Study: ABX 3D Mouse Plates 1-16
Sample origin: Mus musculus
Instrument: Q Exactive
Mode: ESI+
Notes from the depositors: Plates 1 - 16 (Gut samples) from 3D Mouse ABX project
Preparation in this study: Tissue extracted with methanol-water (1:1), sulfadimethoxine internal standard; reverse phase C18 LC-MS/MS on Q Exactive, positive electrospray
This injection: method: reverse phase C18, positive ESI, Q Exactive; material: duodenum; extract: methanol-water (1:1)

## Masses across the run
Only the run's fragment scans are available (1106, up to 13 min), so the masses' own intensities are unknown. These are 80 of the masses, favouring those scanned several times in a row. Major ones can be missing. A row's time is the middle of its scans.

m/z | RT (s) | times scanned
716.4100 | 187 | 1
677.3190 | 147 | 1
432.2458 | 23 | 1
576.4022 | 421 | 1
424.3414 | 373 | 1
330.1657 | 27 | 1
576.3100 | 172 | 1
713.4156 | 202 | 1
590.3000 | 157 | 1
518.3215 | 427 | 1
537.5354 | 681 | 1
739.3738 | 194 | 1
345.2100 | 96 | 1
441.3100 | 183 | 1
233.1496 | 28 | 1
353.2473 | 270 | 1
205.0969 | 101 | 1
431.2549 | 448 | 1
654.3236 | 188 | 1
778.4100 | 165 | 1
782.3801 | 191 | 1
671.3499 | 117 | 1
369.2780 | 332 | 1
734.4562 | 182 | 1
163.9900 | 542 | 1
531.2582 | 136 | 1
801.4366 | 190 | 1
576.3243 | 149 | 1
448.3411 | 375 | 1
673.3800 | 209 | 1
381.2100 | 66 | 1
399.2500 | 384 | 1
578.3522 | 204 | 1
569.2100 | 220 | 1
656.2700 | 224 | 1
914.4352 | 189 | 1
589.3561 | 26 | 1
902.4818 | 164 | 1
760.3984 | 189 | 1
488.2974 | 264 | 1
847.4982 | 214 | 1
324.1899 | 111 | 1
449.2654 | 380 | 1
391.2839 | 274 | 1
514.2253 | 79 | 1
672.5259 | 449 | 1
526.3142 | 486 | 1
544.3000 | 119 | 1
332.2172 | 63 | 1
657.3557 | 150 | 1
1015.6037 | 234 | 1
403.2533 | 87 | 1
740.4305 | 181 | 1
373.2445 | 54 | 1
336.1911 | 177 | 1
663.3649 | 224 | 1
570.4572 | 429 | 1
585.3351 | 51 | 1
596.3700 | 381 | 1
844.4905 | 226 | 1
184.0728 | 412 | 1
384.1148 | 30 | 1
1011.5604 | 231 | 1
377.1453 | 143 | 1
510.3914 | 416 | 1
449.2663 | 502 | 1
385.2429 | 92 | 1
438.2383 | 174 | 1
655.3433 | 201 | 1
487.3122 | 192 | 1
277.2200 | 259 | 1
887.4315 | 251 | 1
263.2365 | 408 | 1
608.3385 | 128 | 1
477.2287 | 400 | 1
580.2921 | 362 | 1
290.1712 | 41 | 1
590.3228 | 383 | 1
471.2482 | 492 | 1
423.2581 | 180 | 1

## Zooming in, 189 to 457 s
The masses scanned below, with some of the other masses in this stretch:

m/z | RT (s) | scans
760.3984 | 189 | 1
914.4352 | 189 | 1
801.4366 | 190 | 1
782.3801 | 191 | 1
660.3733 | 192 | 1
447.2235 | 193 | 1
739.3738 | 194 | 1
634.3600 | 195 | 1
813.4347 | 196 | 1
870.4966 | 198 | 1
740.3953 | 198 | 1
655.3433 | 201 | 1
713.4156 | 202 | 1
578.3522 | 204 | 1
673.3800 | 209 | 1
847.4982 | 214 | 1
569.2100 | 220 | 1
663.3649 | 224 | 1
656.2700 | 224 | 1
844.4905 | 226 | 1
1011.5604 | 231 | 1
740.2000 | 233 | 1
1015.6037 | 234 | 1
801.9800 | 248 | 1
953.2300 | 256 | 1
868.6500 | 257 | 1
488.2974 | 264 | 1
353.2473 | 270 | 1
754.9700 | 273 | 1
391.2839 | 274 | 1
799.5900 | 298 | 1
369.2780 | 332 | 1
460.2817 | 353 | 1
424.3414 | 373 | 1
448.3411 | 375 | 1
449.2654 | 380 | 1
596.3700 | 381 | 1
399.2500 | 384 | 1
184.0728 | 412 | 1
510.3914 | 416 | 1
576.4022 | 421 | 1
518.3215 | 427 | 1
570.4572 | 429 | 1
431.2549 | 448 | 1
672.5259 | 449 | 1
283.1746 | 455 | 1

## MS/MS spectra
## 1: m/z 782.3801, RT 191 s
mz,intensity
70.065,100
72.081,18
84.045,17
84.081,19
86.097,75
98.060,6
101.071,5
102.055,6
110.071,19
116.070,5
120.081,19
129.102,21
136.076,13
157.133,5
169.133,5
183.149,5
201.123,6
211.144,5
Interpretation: Likely formula C35H53N9O10 ([M+Na]+, ion C35H53N9NaO10+). Another ion of the same compound would help confirm this. (p = 0.71).
Fragment ions:
m/z 70.065 C4H8N+
m/z 72.081 C4H10N+
m/z 84.045 C4H6NO+
m/z 84.081 C5H10N+
m/z 86.097 C5H12N+
m/z 98.060 C5H8NO+
m/z 101.071 C4H9N2O+
m/z 102.055 C4H8NO2+
m/z 110.071 C5H8N3+
m/z 116.070 C5H10NO2+
m/z 120.081 C8H10N+
m/z 136.076 C8H10NO+
m/z 157.133 C8H17N2O+
m/z 169.133 C9H17N2O+
m/z 183.149 C10H19N2O+
m/z 201.123 C9H17N2O3+
m/z 211.144 C11H19N2O2+

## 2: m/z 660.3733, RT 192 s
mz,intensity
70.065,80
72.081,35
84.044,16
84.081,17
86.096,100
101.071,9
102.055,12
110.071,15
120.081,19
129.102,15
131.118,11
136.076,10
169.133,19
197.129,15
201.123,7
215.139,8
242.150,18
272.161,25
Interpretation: Likely formula C32H49N7O8 ([M+H]+, ion C32H50N7O8+). (p = 0.90). Class: Polypeptides.
Fragment ions:
m/z 70.065 C4H8N+
m/z 72.081 C4H10N+
m/z 84.044 C4H6NO+
m/z 84.081 C5H10N+
m/z 86.096 C5H12N+
m/z 101.071 C4H9N2O+
m/z 102.055 C4H8NO2+
m/z 110.071 C5H8N3+
m/z 120.081 C8H10N+
m/z 131.118 C6H15N2O+
m/z 136.076 C8H10NO+
m/z 169.133 C9H17N2O+
m/z 197.129 C10H17N2O2+
m/z 201.123 C9H17N2O3+
m/z 215.139 C10H19N2O3+
m/z 242.150 C11H20N3O3+
m/z 272.161 C12H22N3O4+
Chance of each structure for C32H49N7O8 [M+H]+:
CC(C)CC(N)C(=O)NC(CCC(N)=O)C(=O)NC(Cc1ccccc1)C(=O)N1CCCC1C(=O)NC(C(=O)NCC(=O)O)C(C)C (in silico), p=0.15
something else, p=0.85

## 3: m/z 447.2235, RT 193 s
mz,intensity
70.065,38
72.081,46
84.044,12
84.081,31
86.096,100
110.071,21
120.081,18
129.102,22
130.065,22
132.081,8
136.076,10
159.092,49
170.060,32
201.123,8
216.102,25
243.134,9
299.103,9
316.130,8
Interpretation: [M+H]+ of C22H30N4O6; a weak lead is CCC(C)C(NC(=O)C(CCC(=O)O)NC(=O)C(N)Cc1c[nH]c2ccccc12)C(=O)O or something close to it. This scan alone may not settle the call. (p = 0.52).
Fragment ions:
m/z 70.065 C4H8N+
m/z 72.081 C4H10N+
m/z 84.044 C4H6NO+
m/z 84.081 C5H10N+
m/z 86.096 C5H12N+
m/z 110.071 C5H8N3+
m/z 120.081 C8H10N+
m/z 130.065 C9H8N+
m/z 132.081 C9H10N+
m/z 136.076 C8H10NO+
m/z 159.092 C10H11N2+
m/z 170.060 C11H8NO+
m/z 201.123 C9H17N2O3+
m/z 216.102 C13H14NO2+
m/z 243.134 C11H19N2O4+
m/z 299.103 C16H15N2O4+
m/z 316.130 C16H18N3O4+
Chance of each structure for C22H30N4O6 [M+H]+:
CCC(C)C(NC(=O)C(CCC(=O)O)NC(=O)C(N)Cc1c[nH]c2ccccc12)C(=O)O, p=0.22
CC(C)CC(NC(=O)C(CCC(=O)O)NC(=O)C(N)Cc1c[nH]c2ccccc12)C(=O)O, p=0.06
something else, p=0.72

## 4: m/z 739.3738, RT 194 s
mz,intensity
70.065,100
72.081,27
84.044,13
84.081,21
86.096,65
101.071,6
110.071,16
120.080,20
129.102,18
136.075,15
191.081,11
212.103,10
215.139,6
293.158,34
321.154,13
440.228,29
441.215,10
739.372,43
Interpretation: Ion formula probably C34H52N8NaO9+. Another ion of the same compound would help confirm this. (p = 0.70).
Fragment ions:
m/z 70.065 C4H8N+
m/z 72.081 C4H10N+
m/z 84.044 C4H6NO+
m/z 84.081 C5H10N+
m/z 86.096 C5H12N+
m/z 101.071 C4H9N2O+
m/z 110.071 C5H8N3+
m/z 120.080 C8H10N+
m/z 136.075 C8H10NO+
m/z 191.081 C10H11N2O2+
m/z 212.103 C9H14N3O3+
m/z 215.139 C10H19N2O3+
m/z 739.372 C34H52N8NaO9+ (precursor)

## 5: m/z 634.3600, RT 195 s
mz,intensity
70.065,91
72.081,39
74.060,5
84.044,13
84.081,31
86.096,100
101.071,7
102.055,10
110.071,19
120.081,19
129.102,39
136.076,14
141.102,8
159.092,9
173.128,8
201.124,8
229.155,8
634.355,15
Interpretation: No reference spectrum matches. Formula: undetermined. Small ions: 173.128 C8H17N2O2+, 159.092 C10H11N2+, 141.102 C7H13N2O+, 136.076 C8H10NO+, 120.081 C8H10N+, 110.071 C5H8N3+, 102.055 C4H8NO2+, 101.071 C4H9N2O+, 86.096 C5H12N+, 84.081 C5H10N+, 84.044 C4H6NO+, 72.081 C4H10N+, 70.065 C4H8N+.

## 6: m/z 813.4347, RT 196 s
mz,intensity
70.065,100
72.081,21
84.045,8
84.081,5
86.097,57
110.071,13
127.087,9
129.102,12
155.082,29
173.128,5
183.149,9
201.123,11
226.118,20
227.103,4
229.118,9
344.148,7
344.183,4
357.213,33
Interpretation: Ion formula probably C36H61N8O13+. (p = 0.59).
Fragment ions:
m/z 70.065 C4H8N+
m/z 72.081 C4H10N+
m/z 84.045 C4H6NO+
m/z 84.081 C5H10N+
m/z 86.097 C5H12N+
m/z 110.071 C5H8N3+
m/z 127.087 C6H11N2O+
m/z 155.082 C7H11N2O2+
m/z 173.128 C8H17N2O2+
m/z 183.149 C10H19N2O+
m/z 201.123 C9H17N2O3+
m/z 226.118 C10H16N3O3+
m/z 227.103 C10H15N2O4+
m/z 229.118 C10H17N2O4+
m/z 344.148 C15H18N7O3+
m/z 344.183 C16H22N7O2+

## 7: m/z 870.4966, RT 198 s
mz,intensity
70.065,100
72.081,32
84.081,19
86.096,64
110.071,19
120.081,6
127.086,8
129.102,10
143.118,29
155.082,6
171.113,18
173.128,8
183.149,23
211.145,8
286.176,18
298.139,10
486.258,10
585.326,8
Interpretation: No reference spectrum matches. Formula: undetermined. Small ions: 173.128 C8H17N2O2+, 171.113 C8H15N2O2+, 155.082 C7H11N2O2+, 143.118 C7H15N2O+, 127.086 C6H11N2O+, 120.081 C8H10N+, 110.071 C5H8N3+, 86.096 C5H12N+, 84.081 C5H10N+, 72.081 C4H10N+, 70.065 C4H8N+.

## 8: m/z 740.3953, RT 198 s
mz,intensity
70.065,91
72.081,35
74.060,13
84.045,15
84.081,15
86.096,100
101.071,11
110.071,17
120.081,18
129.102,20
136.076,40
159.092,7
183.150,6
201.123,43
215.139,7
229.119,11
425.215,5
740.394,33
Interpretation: Ion formula probably C35H55N7NaO9+. Another ion of the same compound would help confirm this. (p = 0.72).
Fragment ions:
m/z 70.065 C4H8N+
m/z 72.081 C4H10N+
m/z 74.060 C3H8NO+
m/z 84.045 C4H6NO+
m/z 84.081 C5H10N+
m/z 86.096 C5H12N+
m/z 101.071 C4H9N2O+
m/z 110.071 C5H8N3+
m/z 120.081 C8H10N+
m/z 136.076 C8H10NO+
m/z 159.092 C10H11N2+
m/z 183.150 C10H19N2O+
m/z 201.123 C9H17N2O3+
m/z 215.139 C10H19N2O3+
m/z 740.394 C35H55N7NaO9+ (precursor)

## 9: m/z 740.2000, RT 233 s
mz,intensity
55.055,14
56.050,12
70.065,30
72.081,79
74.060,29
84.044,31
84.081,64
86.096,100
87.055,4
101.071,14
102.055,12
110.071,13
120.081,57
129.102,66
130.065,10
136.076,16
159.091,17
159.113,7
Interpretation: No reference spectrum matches. Formula: undetermined. Small ions: 159.113 C7H15N2O2+, 159.091 C10H11N2+, 136.076 C8H10NO+, 130.065 C9H8N+, 120.081 C8H10N+, 110.071 C5H8N3+, 102.055 C4H8NO2+, 101.071 C4H9N2O+, 86.096 C5H12N+, 84.081 C5H10N+, 84.044 C4H6NO+, 74.060 C3H8NO+, 72.081 C4H10N+, 70.065 C4H8N+, 56.050 C3H6N+, 55.055 C4H7+.

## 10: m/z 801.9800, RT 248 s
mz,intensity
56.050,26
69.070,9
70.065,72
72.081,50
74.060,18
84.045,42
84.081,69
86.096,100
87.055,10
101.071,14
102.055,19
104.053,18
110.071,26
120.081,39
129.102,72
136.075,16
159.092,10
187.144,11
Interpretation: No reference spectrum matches. Formula: undetermined. Small ions: 159.092 C10H11N2+, 136.075 C8H10NO+, 120.081 C8H10N+, 110.071 C5H8N3+, 102.055 C4H8NO2+, 101.071 C4H9N2O+, 87.055 C3H7N2O+, 86.096 C5H12N+, 84.081 C5H10N+, 84.045 C4H6NO+, 74.060 C3H8NO+, 72.081 C4H10N+, 70.065 C4H8N+, 69.070 C5H9+, 56.050 C3H6N+.

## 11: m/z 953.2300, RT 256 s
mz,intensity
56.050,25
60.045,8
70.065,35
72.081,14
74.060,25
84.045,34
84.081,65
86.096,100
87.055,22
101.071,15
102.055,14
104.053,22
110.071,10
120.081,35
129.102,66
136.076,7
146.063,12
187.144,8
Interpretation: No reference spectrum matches. Formula: undetermined. Small ions: 136.076 C8H10NO+, 120.081 C8H10N+, 110.071 C5H8N3+, 102.055 C4H8NO2+, 101.071 C4H9N2O+, 87.055 C3H7N2O+, 86.096 C5H12N+, 84.081 C5H10N+, 84.045 C4H6NO+, 74.060 C3H8NO+, 72.081 C4H10N+, 70.065 C4H8N+, 60.045 C2H6NO+, 56.050 C3H6N+.

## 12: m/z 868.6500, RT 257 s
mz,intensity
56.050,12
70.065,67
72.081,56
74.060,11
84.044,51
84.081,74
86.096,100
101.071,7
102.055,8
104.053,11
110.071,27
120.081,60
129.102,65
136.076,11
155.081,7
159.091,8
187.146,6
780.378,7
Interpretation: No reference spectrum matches. Formula: undetermined. Small ions: 159.091 C10H11N2+, 155.081 C7H11N2O2+, 136.076 C8H10NO+, 120.081 C8H10N+, 110.071 C5H8N3+, 102.055 C4H8NO2+, 101.071 C4H9N2O+, 86.096 C5H12N+, 84.081 C5H10N+, 84.044 C4H6NO+, 74.060 C3H8NO+, 72.081 C4H10N+, 70.065 C4H8N+, 56.050 C3H6N+.

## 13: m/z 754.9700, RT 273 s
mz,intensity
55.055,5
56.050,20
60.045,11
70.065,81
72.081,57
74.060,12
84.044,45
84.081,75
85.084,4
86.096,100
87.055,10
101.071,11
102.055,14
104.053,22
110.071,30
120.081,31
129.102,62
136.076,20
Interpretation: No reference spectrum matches. Formula: undetermined. Small ions: 136.076 C8H10NO+, 120.081 C8H10N+, 110.071 C5H8N3+, 102.055 C4H8NO2+, 101.071 C4H9N2O+, 87.055 C3H7N2O+, 86.096 C5H12N+, 84.081 C5H10N+, 84.044 C4H6NO+, 74.060 C3H8NO+, 72.081 C4H10N+, 70.065 C4H8N+, 60.045 C2H6NO+, 56.050 C3H6N+.

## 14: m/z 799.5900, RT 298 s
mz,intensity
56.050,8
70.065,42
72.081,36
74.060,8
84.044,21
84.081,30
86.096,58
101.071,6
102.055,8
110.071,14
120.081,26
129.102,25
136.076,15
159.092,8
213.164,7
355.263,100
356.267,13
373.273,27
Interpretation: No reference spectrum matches. Formula: undetermined. Small ions: 159.092 C10H11N2+, 136.076 C8H10NO+, 120.081 C8H10N+, 110.071 C5H8N3+, 102.055 C4H8NO2+, 101.071 C4H9N2O+, 86.096 C5H12N+, 84.081 C5H10N+, 84.044 C4H6NO+, 74.060 C3H8NO+, 72.081 C4H10N+, 70.065 C4H8N+, 56.050 C3H6N+.

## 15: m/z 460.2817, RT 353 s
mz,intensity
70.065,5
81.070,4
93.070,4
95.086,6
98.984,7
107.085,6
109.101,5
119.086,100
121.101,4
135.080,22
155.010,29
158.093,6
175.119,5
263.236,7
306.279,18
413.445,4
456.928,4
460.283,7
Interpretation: Composition C23H43NO6P+; not identified further. Another ion of the same compound would help confirm this. (p = 0.94).
Fragment ions:
m/z 70.065 C4H8N+
m/z 81.070 C6H9+
m/z 93.070 C7H9+
m/z 95.086 C7H11+
m/z 98.984 H4O4P+
m/z 107.085 C8H11+
m/z 109.101 C8H13+
m/z 119.086 C9H11+
m/z 121.101 C9H13+
m/z 135.080 C9H11O+
m/z 155.010 C3H8O5P+
m/z 263.236 C18H31O+
m/z 306.279 C20H36NO+
m/z 460.283 C23H43NO6P+ (precursor)

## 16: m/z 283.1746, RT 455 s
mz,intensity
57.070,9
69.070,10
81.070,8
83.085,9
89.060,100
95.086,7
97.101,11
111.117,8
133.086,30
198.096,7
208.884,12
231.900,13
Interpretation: Best structure, with high confidence: Hexaethylene glycol, OCCOCCOCCOCCOCCOCCO (C12H26O7, [M+H]+). (p = 0.94).
Fragment ions:
m/z 57.070 C4H9+
m/z 69.070 C5H9+
m/z 81.070 C6H9+
m/z 83.085 C6H11+
m/z 89.060 C4H9O2+
m/z 95.086 C7H11+
m/z 97.101 C7H13+
m/z 111.117 C8H15+
m/z 133.086 C6H13O3+
Chance of each structure for C12H26O7 [M+H]+:
Hexaethylene glycol, OCCOCCOCCOCCOCCOCCO, p=0.94
something else, p=0.06

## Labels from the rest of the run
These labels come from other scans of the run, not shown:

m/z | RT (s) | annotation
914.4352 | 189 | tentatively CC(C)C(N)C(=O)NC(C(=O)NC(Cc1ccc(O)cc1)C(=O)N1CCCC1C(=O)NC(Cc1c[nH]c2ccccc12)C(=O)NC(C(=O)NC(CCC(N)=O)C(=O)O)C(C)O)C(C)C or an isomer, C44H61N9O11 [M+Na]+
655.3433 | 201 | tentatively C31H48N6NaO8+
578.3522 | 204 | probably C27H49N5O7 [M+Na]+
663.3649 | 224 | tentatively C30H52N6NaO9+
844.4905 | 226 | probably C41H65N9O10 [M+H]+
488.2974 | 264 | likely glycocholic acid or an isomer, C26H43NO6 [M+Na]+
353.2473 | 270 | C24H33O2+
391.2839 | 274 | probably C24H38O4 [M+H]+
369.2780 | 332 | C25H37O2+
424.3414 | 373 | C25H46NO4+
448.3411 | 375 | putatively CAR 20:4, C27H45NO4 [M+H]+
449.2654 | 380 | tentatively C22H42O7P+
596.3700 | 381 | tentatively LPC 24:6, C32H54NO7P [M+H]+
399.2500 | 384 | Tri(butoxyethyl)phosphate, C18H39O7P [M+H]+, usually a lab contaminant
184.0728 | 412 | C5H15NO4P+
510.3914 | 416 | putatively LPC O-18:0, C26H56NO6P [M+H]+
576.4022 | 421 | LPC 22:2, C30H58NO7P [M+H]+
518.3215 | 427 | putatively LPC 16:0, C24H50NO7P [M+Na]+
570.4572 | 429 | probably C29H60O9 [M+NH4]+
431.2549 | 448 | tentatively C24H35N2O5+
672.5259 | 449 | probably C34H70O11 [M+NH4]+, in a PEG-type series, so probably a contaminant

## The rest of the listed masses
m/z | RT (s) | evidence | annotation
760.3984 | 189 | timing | probably [M+H]+ of the molecule that gives 782.3801 (C35H53N9O10)
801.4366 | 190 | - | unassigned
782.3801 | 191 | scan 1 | probably C35H53N9O10 [M+Na]+
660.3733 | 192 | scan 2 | probably C32H49N7O8 [M+H]+
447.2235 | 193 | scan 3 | tentatively CCC(C)C(NC(=O)C(CCC(=O)O)NC(=O)C(N)Cc1c[nH]c2ccccc12)C(=O)O or an isomer, C22H30N4O6 [M+H]+
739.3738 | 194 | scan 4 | tentatively C34H52N8NaO9+
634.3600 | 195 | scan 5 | unassigned
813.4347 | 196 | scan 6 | tentatively C36H61N8O13+
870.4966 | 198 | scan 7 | unassigned
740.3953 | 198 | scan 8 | tentatively C35H55N7NaO9+
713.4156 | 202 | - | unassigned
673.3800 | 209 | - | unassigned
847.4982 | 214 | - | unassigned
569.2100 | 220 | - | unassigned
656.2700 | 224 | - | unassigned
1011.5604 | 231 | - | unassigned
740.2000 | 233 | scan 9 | unassigned
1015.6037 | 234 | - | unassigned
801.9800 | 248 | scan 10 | unassigned
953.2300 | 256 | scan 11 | unassigned
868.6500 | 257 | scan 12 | unassigned
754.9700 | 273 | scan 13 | unassigned
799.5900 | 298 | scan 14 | unassigned
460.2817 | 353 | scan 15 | probably C23H43NO6P+
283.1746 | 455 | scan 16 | Hexaethylene glycol, C12H26O7 [M+H]+, usually a lab contaminant

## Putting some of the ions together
- At 191 s, 2 masses probably come from one molecule, C35H53N9O10: 782.3801 [M+Na]+ and 760.3984 [M+H]+.